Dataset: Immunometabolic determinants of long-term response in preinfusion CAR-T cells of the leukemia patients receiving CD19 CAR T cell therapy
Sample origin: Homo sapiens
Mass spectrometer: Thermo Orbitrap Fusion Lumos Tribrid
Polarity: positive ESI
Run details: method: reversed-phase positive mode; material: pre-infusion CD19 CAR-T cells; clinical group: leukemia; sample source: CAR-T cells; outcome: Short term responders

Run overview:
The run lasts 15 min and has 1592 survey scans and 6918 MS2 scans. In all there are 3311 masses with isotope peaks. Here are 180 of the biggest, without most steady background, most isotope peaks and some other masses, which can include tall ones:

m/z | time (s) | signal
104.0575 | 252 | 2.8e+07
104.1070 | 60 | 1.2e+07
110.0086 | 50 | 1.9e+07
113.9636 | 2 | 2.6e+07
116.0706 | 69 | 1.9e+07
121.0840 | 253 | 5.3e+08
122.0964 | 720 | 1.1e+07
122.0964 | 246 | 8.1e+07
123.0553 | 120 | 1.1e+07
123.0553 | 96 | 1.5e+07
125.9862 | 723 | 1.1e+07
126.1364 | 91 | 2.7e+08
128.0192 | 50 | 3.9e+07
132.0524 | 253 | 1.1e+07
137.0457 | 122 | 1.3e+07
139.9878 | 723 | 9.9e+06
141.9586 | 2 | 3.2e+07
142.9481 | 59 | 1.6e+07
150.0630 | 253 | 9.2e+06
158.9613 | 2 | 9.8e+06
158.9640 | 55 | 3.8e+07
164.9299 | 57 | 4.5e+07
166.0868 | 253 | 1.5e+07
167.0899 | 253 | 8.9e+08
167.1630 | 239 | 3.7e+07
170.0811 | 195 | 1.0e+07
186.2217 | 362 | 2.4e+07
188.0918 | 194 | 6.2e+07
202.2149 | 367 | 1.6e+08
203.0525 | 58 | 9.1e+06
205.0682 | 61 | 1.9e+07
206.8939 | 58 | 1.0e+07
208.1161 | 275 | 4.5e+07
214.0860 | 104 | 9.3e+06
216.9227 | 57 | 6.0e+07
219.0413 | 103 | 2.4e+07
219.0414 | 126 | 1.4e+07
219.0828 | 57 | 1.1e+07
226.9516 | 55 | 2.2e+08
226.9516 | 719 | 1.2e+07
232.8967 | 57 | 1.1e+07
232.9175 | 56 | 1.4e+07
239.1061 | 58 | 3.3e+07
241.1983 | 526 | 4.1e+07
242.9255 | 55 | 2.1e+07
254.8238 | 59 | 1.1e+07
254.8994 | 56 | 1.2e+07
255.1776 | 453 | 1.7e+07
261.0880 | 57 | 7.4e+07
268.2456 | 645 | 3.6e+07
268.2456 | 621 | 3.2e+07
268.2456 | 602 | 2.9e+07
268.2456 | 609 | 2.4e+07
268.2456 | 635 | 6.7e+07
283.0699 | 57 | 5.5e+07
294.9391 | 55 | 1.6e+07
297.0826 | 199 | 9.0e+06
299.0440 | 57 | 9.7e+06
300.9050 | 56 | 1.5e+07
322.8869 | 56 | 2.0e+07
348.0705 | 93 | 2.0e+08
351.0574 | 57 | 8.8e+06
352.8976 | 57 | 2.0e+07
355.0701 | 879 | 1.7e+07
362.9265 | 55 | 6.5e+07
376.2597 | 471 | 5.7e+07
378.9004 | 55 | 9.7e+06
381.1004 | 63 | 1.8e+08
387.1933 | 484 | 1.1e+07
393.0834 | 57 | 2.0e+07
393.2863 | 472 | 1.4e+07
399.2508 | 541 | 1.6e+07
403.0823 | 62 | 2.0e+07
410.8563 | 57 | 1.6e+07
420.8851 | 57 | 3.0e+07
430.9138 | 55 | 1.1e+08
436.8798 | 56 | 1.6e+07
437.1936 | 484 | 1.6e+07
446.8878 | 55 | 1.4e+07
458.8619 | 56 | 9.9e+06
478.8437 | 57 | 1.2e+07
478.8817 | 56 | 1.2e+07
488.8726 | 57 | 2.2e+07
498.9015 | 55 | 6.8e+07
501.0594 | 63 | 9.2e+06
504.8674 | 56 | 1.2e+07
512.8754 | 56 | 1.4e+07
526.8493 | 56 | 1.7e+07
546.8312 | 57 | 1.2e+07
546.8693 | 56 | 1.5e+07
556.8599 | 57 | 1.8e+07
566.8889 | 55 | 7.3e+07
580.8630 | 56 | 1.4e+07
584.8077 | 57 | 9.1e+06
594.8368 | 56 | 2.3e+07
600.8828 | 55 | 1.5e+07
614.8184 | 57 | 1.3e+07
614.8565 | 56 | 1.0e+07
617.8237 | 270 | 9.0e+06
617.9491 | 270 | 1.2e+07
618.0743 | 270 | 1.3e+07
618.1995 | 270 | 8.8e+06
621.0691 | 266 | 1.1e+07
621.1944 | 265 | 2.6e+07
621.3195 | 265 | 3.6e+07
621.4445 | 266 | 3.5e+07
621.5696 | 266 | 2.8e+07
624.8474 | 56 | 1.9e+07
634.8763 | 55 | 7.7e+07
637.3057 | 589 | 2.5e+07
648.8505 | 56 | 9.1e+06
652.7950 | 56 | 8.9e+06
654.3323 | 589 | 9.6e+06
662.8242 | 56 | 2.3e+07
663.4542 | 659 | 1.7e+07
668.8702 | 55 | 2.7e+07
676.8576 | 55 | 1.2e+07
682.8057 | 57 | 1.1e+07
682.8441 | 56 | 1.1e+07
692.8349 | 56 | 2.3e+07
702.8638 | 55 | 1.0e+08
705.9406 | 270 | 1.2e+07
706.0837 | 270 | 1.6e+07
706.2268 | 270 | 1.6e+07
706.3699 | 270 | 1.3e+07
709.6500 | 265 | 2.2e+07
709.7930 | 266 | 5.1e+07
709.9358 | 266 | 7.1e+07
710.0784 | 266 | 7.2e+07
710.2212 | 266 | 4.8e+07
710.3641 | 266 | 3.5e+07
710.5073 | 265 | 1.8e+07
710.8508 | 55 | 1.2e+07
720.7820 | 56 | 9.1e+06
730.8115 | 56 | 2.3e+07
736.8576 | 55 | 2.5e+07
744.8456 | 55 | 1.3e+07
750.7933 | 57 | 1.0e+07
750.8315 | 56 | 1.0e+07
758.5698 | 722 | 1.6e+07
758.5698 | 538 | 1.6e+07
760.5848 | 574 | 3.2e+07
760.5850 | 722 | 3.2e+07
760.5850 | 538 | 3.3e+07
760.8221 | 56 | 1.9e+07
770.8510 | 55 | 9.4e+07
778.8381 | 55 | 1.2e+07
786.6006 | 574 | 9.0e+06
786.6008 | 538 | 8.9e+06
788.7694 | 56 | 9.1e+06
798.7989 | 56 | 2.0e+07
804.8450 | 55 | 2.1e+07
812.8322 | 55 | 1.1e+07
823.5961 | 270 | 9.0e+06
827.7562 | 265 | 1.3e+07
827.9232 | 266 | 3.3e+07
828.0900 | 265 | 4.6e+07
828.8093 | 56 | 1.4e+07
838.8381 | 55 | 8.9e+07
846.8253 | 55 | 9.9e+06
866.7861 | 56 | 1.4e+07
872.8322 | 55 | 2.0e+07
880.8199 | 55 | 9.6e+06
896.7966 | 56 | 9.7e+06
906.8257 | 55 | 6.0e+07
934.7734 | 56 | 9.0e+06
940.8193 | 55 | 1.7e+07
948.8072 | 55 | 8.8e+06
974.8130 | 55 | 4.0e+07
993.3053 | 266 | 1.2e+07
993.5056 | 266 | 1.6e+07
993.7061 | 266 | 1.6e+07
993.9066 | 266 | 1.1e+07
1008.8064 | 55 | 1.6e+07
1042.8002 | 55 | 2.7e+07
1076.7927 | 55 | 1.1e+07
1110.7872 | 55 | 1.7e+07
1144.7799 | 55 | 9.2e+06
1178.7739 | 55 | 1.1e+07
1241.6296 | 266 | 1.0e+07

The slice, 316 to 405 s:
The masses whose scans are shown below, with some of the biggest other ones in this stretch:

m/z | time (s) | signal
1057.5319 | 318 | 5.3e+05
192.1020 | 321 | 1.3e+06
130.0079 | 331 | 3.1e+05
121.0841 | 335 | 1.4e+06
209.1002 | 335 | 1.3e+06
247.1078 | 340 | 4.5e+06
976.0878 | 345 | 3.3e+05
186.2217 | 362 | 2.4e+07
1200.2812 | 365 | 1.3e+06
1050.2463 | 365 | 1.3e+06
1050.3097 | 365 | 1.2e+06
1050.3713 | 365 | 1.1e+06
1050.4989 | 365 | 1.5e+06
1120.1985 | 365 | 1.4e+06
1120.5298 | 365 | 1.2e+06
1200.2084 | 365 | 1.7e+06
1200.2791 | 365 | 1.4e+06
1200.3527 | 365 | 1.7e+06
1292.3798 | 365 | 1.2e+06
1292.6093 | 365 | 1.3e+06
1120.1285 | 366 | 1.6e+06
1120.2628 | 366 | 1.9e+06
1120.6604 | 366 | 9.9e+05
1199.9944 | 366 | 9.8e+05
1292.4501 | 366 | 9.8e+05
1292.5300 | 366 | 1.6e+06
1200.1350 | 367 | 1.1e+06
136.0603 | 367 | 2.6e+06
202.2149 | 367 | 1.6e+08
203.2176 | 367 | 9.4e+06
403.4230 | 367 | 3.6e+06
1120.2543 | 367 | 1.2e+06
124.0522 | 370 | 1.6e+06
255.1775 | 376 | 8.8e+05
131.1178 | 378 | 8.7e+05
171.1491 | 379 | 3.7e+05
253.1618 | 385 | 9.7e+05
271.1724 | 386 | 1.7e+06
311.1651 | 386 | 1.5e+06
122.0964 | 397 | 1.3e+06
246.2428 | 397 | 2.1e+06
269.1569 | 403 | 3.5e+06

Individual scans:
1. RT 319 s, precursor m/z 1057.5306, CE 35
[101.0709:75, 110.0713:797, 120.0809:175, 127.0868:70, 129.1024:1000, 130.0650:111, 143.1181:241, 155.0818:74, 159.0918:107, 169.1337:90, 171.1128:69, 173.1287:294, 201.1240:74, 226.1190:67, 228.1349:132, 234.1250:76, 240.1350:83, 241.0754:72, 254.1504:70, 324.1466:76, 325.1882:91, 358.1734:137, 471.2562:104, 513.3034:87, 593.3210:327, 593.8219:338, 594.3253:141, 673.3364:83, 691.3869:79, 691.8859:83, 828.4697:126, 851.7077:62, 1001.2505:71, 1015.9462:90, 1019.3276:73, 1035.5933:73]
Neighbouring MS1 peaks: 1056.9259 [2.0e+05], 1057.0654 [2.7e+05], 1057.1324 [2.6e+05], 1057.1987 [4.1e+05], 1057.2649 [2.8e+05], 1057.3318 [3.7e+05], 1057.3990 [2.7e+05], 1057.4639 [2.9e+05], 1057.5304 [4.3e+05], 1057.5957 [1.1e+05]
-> By mass alone: 173.1287 C8H17N2O2+, 171.1128 C8H15N2O2+, 169.1337 C9H17N2O+, 159.0918 C10H11N2+, 155.0818 C7H11N2O2+, 143.1181 C7H15N2O+, 130.0650 C9H8N+, 129.1024 C6H13N2O+, 127.0868 C6H11N2O+, 120.0809 C8H10N+, 110.0713 C5H8N3+, 101.0709 C4H9N2O+. Formula: undetermined. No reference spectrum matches. The spectrum may be mixed.

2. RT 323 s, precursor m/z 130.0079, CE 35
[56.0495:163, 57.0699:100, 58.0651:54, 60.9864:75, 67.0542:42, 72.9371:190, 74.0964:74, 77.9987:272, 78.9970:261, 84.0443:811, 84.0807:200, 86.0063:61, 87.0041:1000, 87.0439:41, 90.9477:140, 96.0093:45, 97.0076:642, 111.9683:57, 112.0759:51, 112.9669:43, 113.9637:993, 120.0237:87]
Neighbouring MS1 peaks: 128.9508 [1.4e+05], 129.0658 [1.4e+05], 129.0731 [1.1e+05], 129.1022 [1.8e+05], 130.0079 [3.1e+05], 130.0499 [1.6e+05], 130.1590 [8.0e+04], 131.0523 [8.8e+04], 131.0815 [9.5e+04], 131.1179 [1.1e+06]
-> Formula: undetermined. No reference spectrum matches. The spectrum may be mixed.

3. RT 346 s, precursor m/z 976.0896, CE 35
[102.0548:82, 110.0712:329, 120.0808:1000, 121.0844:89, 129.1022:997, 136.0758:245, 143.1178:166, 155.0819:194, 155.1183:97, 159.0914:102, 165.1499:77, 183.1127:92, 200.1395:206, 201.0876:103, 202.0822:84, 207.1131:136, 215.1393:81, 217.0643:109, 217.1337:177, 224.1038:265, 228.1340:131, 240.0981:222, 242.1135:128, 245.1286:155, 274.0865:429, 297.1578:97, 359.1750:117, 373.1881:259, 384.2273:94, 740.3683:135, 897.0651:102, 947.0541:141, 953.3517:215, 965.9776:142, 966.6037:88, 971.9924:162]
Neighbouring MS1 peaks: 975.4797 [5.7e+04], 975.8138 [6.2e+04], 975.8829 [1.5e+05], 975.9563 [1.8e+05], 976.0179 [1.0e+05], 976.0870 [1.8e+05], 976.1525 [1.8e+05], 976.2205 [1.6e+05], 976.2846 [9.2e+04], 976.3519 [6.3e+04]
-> By mass alone: 159.0914 C10H11N2+, 155.1183 C8H15N2O+, 155.0819 C7H11N2O2+, 143.1178 C7H15N2O+, 136.0758 C8H10NO+, 129.1022 C6H13N2O+, 120.0808 C8H10N+, 110.0712 C5H8N3+, 102.0548 C4H8NO2+. Formula: undetermined. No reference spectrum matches. The spectrum may be mixed.

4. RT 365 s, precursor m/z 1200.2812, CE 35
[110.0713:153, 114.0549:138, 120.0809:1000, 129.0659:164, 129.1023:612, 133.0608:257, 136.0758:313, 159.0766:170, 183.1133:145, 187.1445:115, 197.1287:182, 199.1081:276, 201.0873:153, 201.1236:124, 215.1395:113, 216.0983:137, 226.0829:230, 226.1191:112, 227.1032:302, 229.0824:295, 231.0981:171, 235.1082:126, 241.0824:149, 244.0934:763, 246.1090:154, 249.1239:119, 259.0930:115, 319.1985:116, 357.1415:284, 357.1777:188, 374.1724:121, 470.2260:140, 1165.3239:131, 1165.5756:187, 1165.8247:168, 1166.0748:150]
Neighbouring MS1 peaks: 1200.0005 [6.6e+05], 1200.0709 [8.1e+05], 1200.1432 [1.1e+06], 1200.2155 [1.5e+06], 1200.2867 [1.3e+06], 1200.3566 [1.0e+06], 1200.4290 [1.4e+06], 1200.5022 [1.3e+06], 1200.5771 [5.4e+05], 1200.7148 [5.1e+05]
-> By mass alone: 159.0766 C6H11N2O3+, 136.0758 C8H10NO+, 129.1023 C6H13N2O+, 129.0659 C5H9N2O2+, 120.0809 C8H10N+, 114.0549 C5H8NO2+, 110.0713 C5H8N3+. Formula: undetermined. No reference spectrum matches. The spectrum may be mixed.

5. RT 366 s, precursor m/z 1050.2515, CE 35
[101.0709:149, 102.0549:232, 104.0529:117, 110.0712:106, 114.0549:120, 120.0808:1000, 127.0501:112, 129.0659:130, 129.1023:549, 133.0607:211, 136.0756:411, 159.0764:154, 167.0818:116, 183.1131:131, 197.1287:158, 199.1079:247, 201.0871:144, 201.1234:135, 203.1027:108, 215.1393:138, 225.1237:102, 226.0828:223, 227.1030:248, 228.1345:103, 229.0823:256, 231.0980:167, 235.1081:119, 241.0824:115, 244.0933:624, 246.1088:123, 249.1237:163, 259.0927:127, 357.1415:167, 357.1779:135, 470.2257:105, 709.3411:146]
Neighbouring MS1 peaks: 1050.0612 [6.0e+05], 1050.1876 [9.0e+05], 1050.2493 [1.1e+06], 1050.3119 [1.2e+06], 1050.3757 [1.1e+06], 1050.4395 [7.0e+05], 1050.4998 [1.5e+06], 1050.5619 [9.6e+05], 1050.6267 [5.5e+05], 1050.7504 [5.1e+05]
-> By mass alone: 167.0818 C8H11N2O2+, 159.0764 C6H11N2O3+, 136.0756 C8H10NO+, 129.1023 C6H13N2O+, 129.0659 C5H9N2O2+, 127.0501 C5H7N2O2+, 120.0808 C8H10N+, 114.0549 C5H8NO2+, 110.0712 C5H8N3+, 102.0549 C4H8NO2+, 101.0709 C4H9N2O+. Formula: undetermined. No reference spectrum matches. The spectrum may be mixed.

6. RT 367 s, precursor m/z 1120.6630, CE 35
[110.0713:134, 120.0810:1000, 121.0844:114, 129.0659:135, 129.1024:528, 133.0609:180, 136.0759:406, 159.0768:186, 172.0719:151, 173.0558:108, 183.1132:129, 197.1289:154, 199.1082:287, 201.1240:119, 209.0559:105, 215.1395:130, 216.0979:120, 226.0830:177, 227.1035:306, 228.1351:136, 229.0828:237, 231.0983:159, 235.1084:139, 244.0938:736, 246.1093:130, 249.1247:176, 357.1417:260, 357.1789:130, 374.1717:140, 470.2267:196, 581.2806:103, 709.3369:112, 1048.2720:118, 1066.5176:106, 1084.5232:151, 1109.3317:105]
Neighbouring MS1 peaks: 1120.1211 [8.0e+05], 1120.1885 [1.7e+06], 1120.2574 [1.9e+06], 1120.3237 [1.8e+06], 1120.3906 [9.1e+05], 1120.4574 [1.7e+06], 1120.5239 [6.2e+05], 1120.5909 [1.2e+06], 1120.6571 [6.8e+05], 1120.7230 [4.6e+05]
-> By mass alone: 173.0558 C6H9N2O4+, 172.0719 C6H10N3O3+, 159.0768 C6H11N2O3+, 136.0759 C8H10NO+, 129.1024 C6H13N2O+, 129.0659 C5H9N2O2+, 120.0810 C8H10N+, 110.0713 C5H8N3+. Formula: undetermined. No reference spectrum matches. The spectrum may be mixed.

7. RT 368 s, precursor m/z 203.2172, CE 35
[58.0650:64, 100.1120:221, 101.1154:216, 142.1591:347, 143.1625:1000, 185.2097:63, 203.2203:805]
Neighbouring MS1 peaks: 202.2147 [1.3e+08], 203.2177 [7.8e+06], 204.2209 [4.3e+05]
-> Formula: undetermined. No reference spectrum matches.

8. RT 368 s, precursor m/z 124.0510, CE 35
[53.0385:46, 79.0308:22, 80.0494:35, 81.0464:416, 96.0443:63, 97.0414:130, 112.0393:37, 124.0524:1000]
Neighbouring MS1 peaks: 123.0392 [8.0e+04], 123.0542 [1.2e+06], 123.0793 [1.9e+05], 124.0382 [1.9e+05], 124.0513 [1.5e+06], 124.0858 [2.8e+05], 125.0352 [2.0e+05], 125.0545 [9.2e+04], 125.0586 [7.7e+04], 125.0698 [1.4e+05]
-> By mass alone: 96.0443 C5H6NO+, 80.0494 C5H6N+, 53.0385 C4H5+. Formula: undetermined. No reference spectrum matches.

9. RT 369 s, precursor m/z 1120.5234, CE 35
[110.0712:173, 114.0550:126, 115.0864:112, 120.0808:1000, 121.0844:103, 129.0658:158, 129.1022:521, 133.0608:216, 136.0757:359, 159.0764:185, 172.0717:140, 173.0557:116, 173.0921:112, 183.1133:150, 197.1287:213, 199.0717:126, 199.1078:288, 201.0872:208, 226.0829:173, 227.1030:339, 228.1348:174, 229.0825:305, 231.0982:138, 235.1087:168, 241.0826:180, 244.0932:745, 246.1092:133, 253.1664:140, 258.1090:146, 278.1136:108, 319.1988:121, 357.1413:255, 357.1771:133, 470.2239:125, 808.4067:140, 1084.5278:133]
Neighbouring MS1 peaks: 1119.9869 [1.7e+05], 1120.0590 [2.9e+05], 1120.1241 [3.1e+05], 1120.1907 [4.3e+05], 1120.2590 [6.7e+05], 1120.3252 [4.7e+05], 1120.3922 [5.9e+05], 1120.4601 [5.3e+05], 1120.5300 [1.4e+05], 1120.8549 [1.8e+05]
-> By mass alone: 173.0921 C7H13N2O3+, 173.0557 C6H9N2O4+, 172.0717 C6H10N3O3+, 159.0764 C6H11N2O3+, 136.0757 C8H10NO+, 129.1022 C6H13N2O+, 129.0658 C5H9N2O2+, 120.0808 C8H10N+, 115.0864 C5H11N2O+, 114.0550 C5H8NO2+, 110.0712 C5H8N3+. Formula: undetermined. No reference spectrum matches. The spectrum may be mixed.

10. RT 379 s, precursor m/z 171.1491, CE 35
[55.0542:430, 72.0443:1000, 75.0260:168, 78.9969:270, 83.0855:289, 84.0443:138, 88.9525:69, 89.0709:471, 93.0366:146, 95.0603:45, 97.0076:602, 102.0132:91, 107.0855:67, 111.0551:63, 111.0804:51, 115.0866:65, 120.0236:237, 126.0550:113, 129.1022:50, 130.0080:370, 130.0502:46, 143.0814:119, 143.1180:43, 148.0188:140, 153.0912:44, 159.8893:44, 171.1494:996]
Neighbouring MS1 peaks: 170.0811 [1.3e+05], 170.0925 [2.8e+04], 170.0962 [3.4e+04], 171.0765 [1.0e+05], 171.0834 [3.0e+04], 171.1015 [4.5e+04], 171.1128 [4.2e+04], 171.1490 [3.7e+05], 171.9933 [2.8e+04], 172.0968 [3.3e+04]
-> C9H19N2O+; most likely C9H18N2O as [M+H]+. No structure assigned.
Fragment ions: m/z 55.0542 C4H7+ loss of C5H12N2O; m/z 72.0443 C3H6NO+ loss of C6H13N; m/z 83.0855 C6H11+ loss of C3H8N2O; m/z 84.0443 C4H6NO+ loss of C5H13N; m/z 89.0709 C3H9N2O+ loss of C6H10; m/z 107.0855 C8H11+; m/z 111.0804 C7H11O+ loss of C2H8N2; m/z 115.0866 C5H11N2O+ loss of C4H8; m/z 129.1022 C6H13N2O+ loss of C3H6; m/z 143.1180 C7H15N2O+ loss of C2H4; m/z 171.1494 C9H19N2O+ precursor
Structure candidates for C9H18N2O [M+H]+, most likely first: 3-Cyclohexyl-1,1-dimethylurea, CN(C)C(=O)NC1CCCCC1, p=0.33; other, p=0.67

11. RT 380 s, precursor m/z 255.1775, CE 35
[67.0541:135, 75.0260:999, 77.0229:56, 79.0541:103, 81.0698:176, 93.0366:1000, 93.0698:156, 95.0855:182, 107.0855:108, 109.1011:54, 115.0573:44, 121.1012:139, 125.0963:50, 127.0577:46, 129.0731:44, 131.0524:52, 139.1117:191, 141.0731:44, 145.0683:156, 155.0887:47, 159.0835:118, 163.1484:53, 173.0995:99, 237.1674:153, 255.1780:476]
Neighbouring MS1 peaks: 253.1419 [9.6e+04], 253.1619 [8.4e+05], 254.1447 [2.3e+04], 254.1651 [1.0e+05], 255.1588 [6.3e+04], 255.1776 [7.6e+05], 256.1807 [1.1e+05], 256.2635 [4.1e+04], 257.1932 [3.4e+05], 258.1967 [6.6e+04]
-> Precursor loses H2O to 237.1674. Candidate ion formulas, none certain: C15H27OS+, score 0.87. If C15H27OS+: fragment formulas: 237.1674 C15H25S+, 173.0995 C9H17OS+, 163.1484 C12H19+, 159.0835 C8H15OS+, 155.0887 C9H15S+, 145.0683 C7H13OS+, 141.0731 C8H13S+, 139.1117 C9H15O+, 131.0524 C6H11OS+, 129.0731 C7H13S+, 127.0577 C7H11S+, 125.0963 C8H13O+, 121.1012 C9H13+, 115.0573 C6H11S+, 109.1011 C8H13+, 107.0855 C8H11+, 95.0855 C7H11+, 93.0698 C7H9+, 93.0366 C3H9OS+, 81.0698 C6H9+, 79.0541 C6H7+, 75.0260 C3H7S+, 67.0541 C5H7+. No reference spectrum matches.

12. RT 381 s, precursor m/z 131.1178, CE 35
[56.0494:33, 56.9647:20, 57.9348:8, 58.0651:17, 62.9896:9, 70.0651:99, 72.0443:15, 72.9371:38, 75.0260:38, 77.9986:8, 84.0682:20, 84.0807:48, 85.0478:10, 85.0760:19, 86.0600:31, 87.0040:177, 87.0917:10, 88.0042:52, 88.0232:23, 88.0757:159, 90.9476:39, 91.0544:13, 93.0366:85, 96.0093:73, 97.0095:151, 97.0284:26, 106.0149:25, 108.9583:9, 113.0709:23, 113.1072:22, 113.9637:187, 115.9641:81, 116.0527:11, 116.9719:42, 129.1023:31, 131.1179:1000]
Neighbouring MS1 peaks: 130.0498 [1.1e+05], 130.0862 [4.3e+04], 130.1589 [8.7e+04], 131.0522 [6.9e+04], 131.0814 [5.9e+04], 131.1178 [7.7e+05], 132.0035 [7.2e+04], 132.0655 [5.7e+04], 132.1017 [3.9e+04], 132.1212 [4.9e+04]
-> Composition C6H15N2O+; not identified further. Possibly formed in the source.

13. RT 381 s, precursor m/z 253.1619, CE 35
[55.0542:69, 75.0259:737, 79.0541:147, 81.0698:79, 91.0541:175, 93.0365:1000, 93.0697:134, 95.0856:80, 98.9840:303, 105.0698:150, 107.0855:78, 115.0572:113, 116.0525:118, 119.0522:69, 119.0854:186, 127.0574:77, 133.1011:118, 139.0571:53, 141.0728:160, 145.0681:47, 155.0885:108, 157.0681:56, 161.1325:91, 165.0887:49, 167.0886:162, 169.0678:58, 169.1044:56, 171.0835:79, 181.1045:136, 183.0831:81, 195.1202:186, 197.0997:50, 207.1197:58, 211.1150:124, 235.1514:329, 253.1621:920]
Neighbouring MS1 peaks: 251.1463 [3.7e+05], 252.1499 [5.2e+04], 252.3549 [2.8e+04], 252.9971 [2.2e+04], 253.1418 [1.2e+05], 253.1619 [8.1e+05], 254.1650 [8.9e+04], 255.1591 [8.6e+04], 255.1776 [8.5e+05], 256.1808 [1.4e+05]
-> Precursor loses H2O to 235.1514, C3H6 to 211.1150. Candidate ion formulas, none certain: C15H25OS+, score 0.77. If C15H25OS+: assigned ions: 235.1514 C15H23S+, 211.1150 C12H19OS+, 207.1197 C13H19S+, 197.0997 C11H17OS+, 195.1202 C12H19S+, 183.0831 C10H15OS+, 181.1045 C11H17S+, 171.0835 C9H15OS+, 169.1044 C10H17S+, 169.0678 C9H13OS+, 167.0886 C10H15S+, 161.1325 C12H17+, 157.0681 C8H13OS+, 155.0885 C9H15S+, 145.0681 C7H13OS+, 141.0728 C8H13S+, 139.0571 C8H11S+, 133.1011 C10H13+, 127.0574 C7H11S+, 119.0854 C9H11+, 119.0522 C5H11OS+, 115.0572 C6H11S+, 107.0855 C8H11+, 105.0698 C8H9+, 95.0856 C7H11+, 93.0697 C7H9+, 93.0365 C3H9OS+, 91.0541 C7H7+, 81.0698 C6H9+, 79.0541 C6H7+, 75.0259 C3H7S+, 55.0542 C4H7+. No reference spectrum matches.

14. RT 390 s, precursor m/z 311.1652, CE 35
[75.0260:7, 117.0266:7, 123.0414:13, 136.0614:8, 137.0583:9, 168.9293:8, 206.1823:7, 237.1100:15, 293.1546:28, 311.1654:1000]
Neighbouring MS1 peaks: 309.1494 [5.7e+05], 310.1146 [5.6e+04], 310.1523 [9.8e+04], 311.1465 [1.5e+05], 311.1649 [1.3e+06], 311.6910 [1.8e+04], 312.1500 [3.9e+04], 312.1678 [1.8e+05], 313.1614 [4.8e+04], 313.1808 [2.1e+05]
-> Precursor loses H2O to 293.1546. By mass alone: 136.0614 C5H6N5+. Formula: undetermined. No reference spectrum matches.

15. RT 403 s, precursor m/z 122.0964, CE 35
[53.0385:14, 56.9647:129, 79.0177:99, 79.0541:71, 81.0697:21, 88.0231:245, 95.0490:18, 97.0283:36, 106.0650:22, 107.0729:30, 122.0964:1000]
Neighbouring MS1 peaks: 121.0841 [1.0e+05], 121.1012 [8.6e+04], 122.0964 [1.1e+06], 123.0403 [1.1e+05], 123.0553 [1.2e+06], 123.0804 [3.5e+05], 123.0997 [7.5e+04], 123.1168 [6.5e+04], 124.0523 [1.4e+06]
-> C8H12N+; most likely C8H11N as [M+H]+. No structure assigned.

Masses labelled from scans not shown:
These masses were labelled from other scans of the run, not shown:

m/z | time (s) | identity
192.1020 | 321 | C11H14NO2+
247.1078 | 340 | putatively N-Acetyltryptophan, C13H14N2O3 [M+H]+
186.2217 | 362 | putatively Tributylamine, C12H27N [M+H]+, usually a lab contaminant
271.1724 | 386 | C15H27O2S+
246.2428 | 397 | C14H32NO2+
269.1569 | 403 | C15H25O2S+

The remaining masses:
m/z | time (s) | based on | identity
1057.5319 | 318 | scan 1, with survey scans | probably an isotope peak of 1057.1980
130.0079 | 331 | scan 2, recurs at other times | unknown (perhaps background, or a peak's tail)
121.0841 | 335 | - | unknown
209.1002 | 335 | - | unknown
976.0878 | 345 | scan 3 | unknown
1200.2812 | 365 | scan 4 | unknown
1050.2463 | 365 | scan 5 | unknown
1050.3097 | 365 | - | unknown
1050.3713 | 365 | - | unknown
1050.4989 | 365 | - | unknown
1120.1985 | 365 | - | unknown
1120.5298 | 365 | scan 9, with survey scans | probably an isotope peak of 1120.1985
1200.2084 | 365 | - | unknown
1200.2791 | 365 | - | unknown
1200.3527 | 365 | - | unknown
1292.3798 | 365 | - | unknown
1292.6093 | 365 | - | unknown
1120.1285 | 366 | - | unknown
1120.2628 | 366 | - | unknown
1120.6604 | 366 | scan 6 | unknown
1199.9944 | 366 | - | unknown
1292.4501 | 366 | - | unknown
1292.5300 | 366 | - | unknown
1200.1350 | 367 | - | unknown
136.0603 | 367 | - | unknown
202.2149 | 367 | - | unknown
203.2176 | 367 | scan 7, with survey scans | probably an isotope peak of 202.2149
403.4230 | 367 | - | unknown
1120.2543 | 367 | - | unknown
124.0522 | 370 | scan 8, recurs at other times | unknown (perhaps background, or a peak's tail)
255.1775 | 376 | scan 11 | unknown
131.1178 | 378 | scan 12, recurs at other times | probably C6H15N2O+ (perhaps background, or a peak's tail)
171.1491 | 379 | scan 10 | probably C9H18N2O [M+H]+
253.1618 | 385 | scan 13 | unknown
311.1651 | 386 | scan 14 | unknown
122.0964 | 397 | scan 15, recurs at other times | probably C8H11N [M+H]+ (perhaps background, or a peak's tail)